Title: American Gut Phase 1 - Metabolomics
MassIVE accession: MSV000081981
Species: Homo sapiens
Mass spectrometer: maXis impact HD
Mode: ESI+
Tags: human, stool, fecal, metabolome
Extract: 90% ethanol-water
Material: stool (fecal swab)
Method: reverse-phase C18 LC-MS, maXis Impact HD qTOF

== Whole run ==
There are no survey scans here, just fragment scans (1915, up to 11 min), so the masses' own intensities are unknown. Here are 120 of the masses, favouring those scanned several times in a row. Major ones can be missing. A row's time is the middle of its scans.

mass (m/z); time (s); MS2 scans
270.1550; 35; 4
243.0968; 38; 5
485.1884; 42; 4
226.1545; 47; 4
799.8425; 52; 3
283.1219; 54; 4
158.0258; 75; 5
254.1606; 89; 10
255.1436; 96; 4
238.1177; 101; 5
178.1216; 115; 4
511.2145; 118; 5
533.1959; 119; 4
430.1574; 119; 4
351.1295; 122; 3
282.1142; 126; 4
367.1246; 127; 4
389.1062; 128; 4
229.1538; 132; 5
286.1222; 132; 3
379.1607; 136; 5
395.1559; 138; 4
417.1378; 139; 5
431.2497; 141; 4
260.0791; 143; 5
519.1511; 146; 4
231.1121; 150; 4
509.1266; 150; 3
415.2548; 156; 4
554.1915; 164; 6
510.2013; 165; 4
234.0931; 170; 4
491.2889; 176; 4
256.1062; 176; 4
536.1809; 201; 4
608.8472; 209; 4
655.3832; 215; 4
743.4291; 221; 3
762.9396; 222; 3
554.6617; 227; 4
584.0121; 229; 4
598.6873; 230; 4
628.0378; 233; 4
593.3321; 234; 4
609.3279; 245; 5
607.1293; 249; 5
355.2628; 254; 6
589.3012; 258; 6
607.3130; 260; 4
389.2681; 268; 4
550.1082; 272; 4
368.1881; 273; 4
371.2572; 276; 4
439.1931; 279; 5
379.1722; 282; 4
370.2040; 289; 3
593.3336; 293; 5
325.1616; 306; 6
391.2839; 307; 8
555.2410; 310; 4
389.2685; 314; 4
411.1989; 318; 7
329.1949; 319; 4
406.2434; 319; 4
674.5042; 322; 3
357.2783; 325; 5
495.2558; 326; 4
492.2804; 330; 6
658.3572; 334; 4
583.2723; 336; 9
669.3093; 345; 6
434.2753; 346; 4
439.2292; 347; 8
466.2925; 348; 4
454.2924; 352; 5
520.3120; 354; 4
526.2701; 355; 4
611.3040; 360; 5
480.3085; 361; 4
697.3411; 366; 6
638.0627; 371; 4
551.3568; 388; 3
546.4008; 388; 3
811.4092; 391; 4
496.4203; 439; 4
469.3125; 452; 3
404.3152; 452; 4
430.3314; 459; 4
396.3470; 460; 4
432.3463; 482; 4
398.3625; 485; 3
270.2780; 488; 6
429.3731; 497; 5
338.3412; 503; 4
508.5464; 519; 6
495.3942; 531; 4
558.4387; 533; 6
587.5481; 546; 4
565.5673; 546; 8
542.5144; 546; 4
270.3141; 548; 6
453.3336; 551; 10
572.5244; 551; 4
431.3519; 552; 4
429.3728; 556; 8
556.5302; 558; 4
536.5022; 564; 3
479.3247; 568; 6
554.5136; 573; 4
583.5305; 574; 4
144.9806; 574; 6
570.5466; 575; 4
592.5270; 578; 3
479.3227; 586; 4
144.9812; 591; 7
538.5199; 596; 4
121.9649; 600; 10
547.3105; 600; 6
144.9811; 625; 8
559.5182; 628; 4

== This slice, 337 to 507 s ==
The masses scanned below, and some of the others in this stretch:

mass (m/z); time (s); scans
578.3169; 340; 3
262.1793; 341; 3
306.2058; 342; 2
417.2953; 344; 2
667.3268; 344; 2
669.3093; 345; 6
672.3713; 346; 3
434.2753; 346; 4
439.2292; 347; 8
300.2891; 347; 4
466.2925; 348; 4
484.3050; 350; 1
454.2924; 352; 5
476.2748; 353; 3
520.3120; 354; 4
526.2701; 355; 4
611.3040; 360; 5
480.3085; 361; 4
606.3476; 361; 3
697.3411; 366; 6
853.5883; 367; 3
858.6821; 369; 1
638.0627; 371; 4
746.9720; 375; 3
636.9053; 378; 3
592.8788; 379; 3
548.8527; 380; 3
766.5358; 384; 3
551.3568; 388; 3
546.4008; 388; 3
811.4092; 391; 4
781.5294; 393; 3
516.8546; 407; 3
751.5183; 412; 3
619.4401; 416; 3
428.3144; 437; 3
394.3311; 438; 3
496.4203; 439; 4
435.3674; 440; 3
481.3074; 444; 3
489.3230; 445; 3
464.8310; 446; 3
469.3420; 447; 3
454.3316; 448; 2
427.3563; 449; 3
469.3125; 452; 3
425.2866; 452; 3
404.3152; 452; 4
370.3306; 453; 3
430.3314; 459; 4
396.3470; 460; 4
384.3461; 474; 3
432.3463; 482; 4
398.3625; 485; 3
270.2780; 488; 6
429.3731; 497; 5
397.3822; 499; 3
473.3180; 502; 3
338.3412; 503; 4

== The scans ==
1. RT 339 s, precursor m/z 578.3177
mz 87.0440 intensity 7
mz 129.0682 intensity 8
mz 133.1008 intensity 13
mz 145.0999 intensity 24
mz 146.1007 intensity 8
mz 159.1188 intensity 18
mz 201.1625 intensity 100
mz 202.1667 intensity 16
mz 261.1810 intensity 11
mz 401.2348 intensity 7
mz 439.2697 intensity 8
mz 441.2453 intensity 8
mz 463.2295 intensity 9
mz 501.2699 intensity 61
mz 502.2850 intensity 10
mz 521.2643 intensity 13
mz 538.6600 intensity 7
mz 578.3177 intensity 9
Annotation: Best ion formula, uncertain: C27H48NO12+.
Peak formulas, by exact mass:
  578.3177 C27H48NO12+ precursor
  502.2850 C21H44NO12+
  463.2295 C25H35O8+
  441.2453 C23H37O8+
  401.2348 C17H37O10+
  201.1625 C15H21+
  145.0999 C11H13+
  133.1008 C10H13+
  129.0682 C10H9+
  87.0440 C4H7O2+

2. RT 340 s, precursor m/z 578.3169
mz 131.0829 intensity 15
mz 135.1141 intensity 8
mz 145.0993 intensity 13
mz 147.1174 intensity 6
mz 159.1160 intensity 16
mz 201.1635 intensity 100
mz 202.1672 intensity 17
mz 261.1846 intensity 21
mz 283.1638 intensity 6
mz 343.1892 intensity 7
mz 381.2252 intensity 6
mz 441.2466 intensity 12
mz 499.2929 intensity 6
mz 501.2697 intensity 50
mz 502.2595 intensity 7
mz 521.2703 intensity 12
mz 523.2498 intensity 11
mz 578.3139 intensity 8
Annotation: Best ion formula, uncertain: C27H48NO12+.
Peak formulas, by exact mass:
  578.3139 C27H48NO12+ precursor
  502.2595 C24H40NO10+
  501.2697 C25H41O10+
  441.2466 C23H37O8+
  381.2252 C21H33O6+
  261.1846 C17H25O2+
  201.1635 C15H21+
  159.1160 C12H15+
  145.0993 C11H13+

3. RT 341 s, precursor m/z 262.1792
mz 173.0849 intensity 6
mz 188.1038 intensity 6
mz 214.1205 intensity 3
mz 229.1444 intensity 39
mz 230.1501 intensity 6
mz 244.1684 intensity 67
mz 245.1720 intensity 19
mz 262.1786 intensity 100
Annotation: Ion formula C16H24NO2+; adduct and structure open. A better scan would help confirm this.
Peak formulas, by exact mass:
  262.1786 C16H24NO2+ precursor
  244.1684 C16H22NO+
  229.1444 C15H19NO+•
  214.1205 C14H16NO+

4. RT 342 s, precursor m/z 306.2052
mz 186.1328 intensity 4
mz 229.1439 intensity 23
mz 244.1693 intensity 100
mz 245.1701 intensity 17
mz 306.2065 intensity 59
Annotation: C18H28NO3+; most likely C18H27NO3 as [M+H]+. No structure assigned.
Peak formulas, by exact mass:
  306.2065 C18H28NO3+ precursor
  244.1693 C16H22NO+
  229.1439 C15H19NO+•

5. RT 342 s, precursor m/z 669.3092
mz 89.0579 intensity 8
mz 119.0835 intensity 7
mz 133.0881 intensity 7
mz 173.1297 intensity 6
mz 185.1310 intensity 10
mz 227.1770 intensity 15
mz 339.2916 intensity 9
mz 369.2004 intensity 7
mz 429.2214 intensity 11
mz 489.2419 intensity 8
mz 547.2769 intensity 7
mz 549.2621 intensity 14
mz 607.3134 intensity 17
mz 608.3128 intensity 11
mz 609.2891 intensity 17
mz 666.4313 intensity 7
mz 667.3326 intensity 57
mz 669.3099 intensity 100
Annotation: Best ion formula, uncertain: C31H50NaO14+. A better scan would help confirm this.

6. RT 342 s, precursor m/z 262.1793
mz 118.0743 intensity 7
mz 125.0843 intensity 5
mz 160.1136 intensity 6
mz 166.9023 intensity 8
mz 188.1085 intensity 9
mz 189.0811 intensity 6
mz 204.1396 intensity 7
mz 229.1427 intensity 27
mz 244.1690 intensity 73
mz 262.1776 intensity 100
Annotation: Best ion formula, uncertain: C16H24NO2+.
Possible structures for C16H23NO2 [M+H]+ (probability):
  0.12 CC1CC2CC(=O)C3CCCN4C(=O)CCC2C34C1
  0.05 Acrifoline, CC1CC23C4=CCCN2CCCC3C(O)CC4C1=O
  0.83 none of these
Peak formulas, by exact mass:
  262.1776 C16H24NO2+ precursor
  244.1690 C16H22NO+

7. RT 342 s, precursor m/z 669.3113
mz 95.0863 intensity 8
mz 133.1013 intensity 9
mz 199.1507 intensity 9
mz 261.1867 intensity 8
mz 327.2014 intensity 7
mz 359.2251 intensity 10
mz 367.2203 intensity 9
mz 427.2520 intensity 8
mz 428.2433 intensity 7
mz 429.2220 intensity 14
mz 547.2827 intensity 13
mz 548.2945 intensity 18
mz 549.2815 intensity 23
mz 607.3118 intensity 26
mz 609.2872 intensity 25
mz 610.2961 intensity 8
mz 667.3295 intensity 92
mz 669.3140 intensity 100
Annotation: Mass differences fit C2H4O2 to 609.2872. Small ions: 133.1013 C10H13+. No confident formula. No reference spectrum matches.

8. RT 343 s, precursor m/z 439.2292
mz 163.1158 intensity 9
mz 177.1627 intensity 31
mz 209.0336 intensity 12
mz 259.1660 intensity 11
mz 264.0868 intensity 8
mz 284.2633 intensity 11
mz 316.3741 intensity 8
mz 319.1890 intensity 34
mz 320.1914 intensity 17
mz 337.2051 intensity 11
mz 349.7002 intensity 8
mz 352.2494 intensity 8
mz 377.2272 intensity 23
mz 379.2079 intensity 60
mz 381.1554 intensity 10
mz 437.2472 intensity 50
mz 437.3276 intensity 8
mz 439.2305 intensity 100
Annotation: Best ion formula, uncertain: C21H36NaO8+.

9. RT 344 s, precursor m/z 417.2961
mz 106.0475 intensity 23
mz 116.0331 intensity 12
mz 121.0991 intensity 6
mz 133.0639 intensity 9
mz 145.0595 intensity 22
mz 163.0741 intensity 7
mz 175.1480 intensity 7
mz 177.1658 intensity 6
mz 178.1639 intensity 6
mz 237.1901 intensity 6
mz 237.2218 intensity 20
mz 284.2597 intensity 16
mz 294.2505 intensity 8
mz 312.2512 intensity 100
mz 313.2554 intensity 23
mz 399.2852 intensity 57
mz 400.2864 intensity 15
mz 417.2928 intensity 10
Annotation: C21H41N2O6+; most likely C21H40N2O6 as [M+H]+. No structure assigned. A better scan would help confirm this.
Possible structures for C21H40N2O6 [M+H]+ (probability):
  0.13 CCCCCCCCCCCCCC(O)CC(=O)NCC(=O)NC(CO)C(=O)O (in silico)
  0.03 CC(C)CCCCCCCCCCC(O)CC(=O)NCC(=O)NC(CO)C(=O)O (in silico)
  0.84 none of these
Peak formulas, by exact mass:
  417.2928 C21H41N2O6+ precursor
  399.2852 C21H39N2O5+
  312.2512 C18H34NO3+
  175.1480 C13H19+
  163.0741 C10H11O2+
  145.0595 C5H9N2O3+
  133.0639 C9H9O+
  116.0331 C4H6NO3+

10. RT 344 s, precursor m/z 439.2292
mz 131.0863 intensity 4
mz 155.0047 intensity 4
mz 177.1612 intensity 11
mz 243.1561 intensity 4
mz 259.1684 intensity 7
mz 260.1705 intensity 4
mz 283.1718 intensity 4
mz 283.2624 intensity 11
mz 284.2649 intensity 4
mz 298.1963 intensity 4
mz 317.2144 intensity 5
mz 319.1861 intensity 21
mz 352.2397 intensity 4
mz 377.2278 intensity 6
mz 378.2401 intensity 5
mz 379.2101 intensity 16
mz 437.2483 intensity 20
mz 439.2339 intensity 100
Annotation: No confident formula. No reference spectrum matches.

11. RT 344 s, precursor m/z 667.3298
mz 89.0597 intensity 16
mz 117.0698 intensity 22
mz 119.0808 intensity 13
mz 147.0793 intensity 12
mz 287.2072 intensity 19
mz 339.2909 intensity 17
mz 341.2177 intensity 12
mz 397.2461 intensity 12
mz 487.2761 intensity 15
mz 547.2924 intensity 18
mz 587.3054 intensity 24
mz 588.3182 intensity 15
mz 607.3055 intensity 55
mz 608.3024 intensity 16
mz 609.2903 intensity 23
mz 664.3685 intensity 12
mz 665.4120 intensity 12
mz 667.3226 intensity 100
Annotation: Best ion formula, uncertain: C32H52NaO13+. A better scan would help confirm this.

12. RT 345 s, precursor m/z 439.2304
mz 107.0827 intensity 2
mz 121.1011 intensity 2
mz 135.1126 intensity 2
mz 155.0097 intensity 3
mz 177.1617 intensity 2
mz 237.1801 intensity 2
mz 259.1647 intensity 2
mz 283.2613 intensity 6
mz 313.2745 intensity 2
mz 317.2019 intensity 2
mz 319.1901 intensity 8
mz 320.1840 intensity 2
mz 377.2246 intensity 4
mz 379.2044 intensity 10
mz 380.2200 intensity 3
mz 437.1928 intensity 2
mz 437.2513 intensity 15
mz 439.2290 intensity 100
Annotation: Best ion formula, uncertain: C21H36NaO8+. A better scan would help confirm this.
Peak formulas, by exact mass:
  439.2290 C21H36NaO8+ precursor
  379.2044 C19H32NaO6+
  319.1901 C19H27O4+
  283.2613 C18H35O2+
  259.1647 C15H24NaO2+
  237.1801 C13H26NaO2+
  177.1617 C13H21+
  121.1011 C9H13+

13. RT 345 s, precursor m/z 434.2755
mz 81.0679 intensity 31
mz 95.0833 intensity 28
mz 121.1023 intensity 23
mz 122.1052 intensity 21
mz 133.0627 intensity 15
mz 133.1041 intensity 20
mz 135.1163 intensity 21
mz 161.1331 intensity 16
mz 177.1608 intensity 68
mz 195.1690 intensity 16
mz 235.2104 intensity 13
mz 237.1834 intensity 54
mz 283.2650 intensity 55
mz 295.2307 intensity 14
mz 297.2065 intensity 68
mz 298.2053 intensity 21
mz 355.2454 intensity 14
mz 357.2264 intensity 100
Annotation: Ion formula C21H40NO8+; adduct and structure open. A better scan would help confirm this.

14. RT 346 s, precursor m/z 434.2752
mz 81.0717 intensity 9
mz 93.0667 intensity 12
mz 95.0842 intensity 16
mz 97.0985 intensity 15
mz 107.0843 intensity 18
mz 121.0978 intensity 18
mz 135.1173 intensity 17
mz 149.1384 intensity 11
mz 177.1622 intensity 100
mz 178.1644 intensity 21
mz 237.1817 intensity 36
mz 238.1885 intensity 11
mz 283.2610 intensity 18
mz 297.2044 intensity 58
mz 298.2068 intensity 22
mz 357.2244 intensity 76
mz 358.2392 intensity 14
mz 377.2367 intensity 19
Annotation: Ion formula C21H40NO8+; adduct and structure open. A better scan would help confirm this.
Peak formulas, by exact mass:
  357.2244 C19H33O6+
  297.2044 C17H29O4+
  283.2610 C18H35O2+
  177.1622 C13H21+
  107.0843 C8H11+
  95.0842 C7H11+

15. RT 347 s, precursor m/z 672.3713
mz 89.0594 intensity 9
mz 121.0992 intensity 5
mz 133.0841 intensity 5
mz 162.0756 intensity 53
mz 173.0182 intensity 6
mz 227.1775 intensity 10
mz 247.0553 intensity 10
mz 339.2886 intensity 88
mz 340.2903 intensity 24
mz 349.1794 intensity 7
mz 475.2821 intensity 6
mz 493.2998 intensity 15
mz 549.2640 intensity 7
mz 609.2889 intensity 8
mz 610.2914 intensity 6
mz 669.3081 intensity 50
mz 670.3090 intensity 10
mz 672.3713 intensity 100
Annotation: Small ions: 89.0594 C4H9O2+. No confident formula. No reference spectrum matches.

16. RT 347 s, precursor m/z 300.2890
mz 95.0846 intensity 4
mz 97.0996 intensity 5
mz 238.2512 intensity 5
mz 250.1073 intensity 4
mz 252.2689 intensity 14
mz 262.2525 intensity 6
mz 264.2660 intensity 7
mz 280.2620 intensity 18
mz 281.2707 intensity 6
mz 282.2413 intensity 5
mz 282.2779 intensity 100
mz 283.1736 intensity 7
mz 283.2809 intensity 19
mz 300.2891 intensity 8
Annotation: Tentatively the lipid SPB 18:1;O2 (C18H37NO2, [M+H]+).
Peak formulas, by exact mass:
  300.2891 C18H38NO2+ precursor
  282.2779 C18H36NO+
  264.2660 C18H34N+
  238.2512 C16H32N+
  97.0996 C7H13+
  95.0846 C7H11+

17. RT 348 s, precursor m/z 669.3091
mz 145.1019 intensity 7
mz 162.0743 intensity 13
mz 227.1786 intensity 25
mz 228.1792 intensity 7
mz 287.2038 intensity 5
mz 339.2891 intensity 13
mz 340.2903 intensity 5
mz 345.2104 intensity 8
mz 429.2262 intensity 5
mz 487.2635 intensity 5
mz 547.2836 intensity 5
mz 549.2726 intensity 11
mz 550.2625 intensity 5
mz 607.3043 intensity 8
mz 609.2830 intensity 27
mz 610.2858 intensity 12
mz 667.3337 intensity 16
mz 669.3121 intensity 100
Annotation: Mass differences fit C2H4O2 to 609.2830. No confident formula. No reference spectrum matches.

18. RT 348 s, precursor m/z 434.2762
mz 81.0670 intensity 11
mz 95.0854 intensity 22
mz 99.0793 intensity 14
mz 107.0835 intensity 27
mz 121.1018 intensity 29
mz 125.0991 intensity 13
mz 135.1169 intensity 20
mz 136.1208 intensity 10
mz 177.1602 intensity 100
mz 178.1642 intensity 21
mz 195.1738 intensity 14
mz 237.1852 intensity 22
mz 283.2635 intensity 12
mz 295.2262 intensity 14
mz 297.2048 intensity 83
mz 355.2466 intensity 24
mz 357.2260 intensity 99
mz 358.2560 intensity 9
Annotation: Best ion formula, uncertain: C21H40NO8+. A better scan would help confirm this.
Peak formulas, by exact mass:
  358.2560 C19H36NO5+
  357.2260 C19H33O6+
  355.2466 C20H35O5+
  297.2048 C17H29O4+
  295.2262 C18H31O3+
  195.1738 C13H23O+
  135.1169 C10H15+
  99.0793 C6H11O+
  95.0854 C7H11+

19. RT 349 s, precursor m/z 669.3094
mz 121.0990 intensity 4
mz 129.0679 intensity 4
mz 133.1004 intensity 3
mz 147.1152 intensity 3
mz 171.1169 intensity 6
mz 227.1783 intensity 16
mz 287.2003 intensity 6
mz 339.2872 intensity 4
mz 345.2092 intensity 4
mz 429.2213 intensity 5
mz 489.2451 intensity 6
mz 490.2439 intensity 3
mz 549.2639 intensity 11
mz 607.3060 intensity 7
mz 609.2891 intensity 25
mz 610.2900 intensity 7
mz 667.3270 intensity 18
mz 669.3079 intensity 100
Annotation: Best ion formula, uncertain: C31H50NaO14+.
Peak formulas, by exact mass:
  669.3079 C31H50NaO14+ precursor
  609.2891 C31H45O12+
  607.3060 C30H48NaO11+
  489.2451 C25H38NaO8+
  429.2213 C23H34NaO6+
  339.2872 C21H39O3+
  287.2003 C19H27O2+
  227.1783 C17H23+
  147.1152 C11H15+
  133.1004 C10H13+

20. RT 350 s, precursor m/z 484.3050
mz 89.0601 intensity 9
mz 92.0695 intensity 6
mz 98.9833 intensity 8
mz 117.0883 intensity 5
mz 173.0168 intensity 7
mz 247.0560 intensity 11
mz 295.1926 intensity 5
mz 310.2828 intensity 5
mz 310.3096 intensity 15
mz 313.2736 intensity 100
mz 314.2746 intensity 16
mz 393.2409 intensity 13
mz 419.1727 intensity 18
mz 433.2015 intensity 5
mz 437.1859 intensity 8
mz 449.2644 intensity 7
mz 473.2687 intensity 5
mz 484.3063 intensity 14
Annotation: Mass differences fit C3H9NO2 to 393.2409. Small ions: 92.0695 C3H10NO2+, 89.0601 C4H9O2+. No confident formula. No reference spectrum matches.

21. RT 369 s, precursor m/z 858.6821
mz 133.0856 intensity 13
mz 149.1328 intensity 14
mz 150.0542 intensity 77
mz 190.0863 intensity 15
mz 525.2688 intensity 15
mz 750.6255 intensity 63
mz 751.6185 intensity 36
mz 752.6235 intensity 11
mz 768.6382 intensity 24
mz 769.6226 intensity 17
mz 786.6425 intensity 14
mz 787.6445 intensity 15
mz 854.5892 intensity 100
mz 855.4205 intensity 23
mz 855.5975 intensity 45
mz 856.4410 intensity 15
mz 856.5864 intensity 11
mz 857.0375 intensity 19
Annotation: Best ion formula, uncertain: C52H92NO8+.

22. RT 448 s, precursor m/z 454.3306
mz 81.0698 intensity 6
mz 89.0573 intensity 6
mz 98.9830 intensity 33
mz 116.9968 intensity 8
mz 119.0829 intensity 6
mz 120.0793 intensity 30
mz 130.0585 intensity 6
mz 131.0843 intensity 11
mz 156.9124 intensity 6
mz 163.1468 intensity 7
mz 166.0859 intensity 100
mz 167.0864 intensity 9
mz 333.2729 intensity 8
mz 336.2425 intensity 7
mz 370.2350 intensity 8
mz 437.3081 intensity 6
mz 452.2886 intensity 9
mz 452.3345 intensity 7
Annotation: C29H44NO3+; most likely C29H43NO3 as [M+H]+. No structure assigned.
Peak formulas, by exact mass:
  370.2350 C23H32NO3+
  166.0859 C9H12NO2+
  163.1468 C12H19+
  131.0843 C10H11+
  120.0793 C8H10N+
  81.0698 C6H9+

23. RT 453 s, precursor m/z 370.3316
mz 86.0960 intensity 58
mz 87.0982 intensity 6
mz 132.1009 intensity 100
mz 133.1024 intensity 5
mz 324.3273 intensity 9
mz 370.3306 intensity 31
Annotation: [M+H]+, C22H43NO3, C(CCCCCCCCCCCCC)CC(=O)NC(CC(C)C)C(=O)O, Leu-C16:0 [level 2] Branching and double-bond position are not determined by this spectrum.
Peak formulas, by exact mass:
  370.3306 C22H44NO3+ precursor
  132.1009 C6H14NO2+
  86.0960 C5H12N+

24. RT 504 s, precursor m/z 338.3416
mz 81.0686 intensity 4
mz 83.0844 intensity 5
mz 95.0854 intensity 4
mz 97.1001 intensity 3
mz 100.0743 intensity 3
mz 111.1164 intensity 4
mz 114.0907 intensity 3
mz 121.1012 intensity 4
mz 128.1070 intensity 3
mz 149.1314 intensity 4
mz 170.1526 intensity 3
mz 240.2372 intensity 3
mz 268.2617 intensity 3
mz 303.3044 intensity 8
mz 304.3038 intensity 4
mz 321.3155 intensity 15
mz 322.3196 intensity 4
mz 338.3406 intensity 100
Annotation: Ion formula C22H44NO+; adduct and structure open. Likely class: Fatty Acyls.
Peak formulas, by exact mass:
  338.3406 C22H44NO+ precursor
  303.3044 C22H39+
  268.2617 C17H34NO+
  170.1526 C10H20NO+
  149.1314 C11H17+
  128.1070 C7H14NO+
  121.1012 C9H13+
  114.0907 C6H12NO+
  111.1164 C8H15+
  100.0743 C5H10NO+
  97.1001 C7H13+
  95.0854 C7H11+
  83.0844 C6H11+
  81.0686 C6H9+

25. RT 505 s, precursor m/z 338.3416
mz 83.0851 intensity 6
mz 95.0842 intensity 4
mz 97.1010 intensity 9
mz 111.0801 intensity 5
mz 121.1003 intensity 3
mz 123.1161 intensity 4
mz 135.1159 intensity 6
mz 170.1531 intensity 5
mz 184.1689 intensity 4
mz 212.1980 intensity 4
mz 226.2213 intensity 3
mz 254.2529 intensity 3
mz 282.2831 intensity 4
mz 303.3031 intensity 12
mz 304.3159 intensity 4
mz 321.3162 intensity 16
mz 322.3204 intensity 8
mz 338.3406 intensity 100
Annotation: Tentatively the lipid FA 22:1 amide (C22H43NO, [M+H]+).
Peak formulas, by exact mass:
  338.3406 C22H44NO+ precursor
  303.3031 C22H39+
  184.1689 C11H22NO+
  170.1531 C10H20NO+
  135.1159 C10H15+
  123.1161 C9H15+
  121.1003 C9H13+
  111.0801 C7H11O+
  97.1010 C7H13+
  95.0842 C7H11+
  83.0851 C6H11+

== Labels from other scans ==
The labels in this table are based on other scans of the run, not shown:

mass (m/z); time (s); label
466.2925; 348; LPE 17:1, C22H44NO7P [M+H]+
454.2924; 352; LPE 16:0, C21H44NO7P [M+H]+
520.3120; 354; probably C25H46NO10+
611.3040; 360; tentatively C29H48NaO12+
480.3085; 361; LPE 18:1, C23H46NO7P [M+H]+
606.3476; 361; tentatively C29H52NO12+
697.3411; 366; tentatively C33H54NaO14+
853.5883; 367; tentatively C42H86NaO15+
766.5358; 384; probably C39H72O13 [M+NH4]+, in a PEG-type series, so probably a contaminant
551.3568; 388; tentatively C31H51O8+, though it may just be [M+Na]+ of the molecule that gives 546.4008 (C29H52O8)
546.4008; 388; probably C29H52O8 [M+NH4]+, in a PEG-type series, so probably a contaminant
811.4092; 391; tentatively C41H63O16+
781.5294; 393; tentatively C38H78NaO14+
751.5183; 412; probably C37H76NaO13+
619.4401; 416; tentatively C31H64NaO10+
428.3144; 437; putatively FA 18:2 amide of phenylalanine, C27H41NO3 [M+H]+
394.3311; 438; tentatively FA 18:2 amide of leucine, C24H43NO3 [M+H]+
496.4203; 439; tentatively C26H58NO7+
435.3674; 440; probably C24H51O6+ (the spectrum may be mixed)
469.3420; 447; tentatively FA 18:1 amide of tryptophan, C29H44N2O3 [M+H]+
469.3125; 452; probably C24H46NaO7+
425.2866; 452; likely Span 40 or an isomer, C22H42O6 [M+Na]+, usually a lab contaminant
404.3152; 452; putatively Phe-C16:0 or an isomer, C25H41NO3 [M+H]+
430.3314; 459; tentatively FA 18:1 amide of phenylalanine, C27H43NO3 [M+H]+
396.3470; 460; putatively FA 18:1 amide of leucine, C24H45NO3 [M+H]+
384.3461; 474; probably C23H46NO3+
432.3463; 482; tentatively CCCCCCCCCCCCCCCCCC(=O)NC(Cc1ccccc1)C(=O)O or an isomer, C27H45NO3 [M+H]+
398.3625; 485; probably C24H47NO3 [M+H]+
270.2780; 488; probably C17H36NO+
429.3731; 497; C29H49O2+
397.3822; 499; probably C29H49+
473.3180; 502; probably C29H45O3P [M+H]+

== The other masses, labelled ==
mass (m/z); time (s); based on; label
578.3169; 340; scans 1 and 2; tentatively C27H48NO12+
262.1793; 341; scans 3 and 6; probably C16H24NO2+
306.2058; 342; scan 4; probably C18H27NO3 [M+H]+
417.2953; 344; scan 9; probably C21H40N2O6 [M+H]+
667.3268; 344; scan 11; tentatively C32H52NaO13+
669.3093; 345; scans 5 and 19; tentatively C31H50NaO14+
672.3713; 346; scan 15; no label
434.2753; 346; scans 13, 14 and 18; probably C21H40NO8+
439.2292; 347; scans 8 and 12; tentatively C21H36NaO8+
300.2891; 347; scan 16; tentatively SPB 18:1;O2, C18H37NO2 [M+H]+
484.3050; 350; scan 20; no label
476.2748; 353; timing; probably [M+Na]+ of the molecule that gives 454.2924 (LPE 16:0)
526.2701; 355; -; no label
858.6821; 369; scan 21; tentatively C52H92NO8+
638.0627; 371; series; probably a PEG-type polymer or detergent, one of a series 44.026 Da apart in neutral mass
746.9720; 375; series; probably a PEG-type polymer or detergent, one of a series 44.026 Da apart in neutral mass
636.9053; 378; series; probably a PEG-type polymer or detergent, one of a series 44.026 Da apart in neutral mass
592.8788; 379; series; probably a PEG-type polymer or detergent, one of a series 44.026 Da apart in neutral mass
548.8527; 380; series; probably a PEG-type polymer or detergent, one of a series 44.026 Da apart in neutral mass
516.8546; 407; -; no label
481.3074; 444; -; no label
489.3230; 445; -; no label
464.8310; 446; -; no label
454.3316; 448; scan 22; probably C29H43NO3 [M+H]+
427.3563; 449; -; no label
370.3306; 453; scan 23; putatively Leu-C16:0 or an isomer, C22H43NO3 [M+H]+
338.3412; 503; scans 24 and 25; tentatively FA 22:1 amide, C22H43NO [M+H]+, usually a lab contaminant

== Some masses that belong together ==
- At 352 s, 2 masses probably come from one molecule, LPE 16:0 (C21H44NO7P): 454.2924 [M+H]+ and 476.2748 [M+Na]+.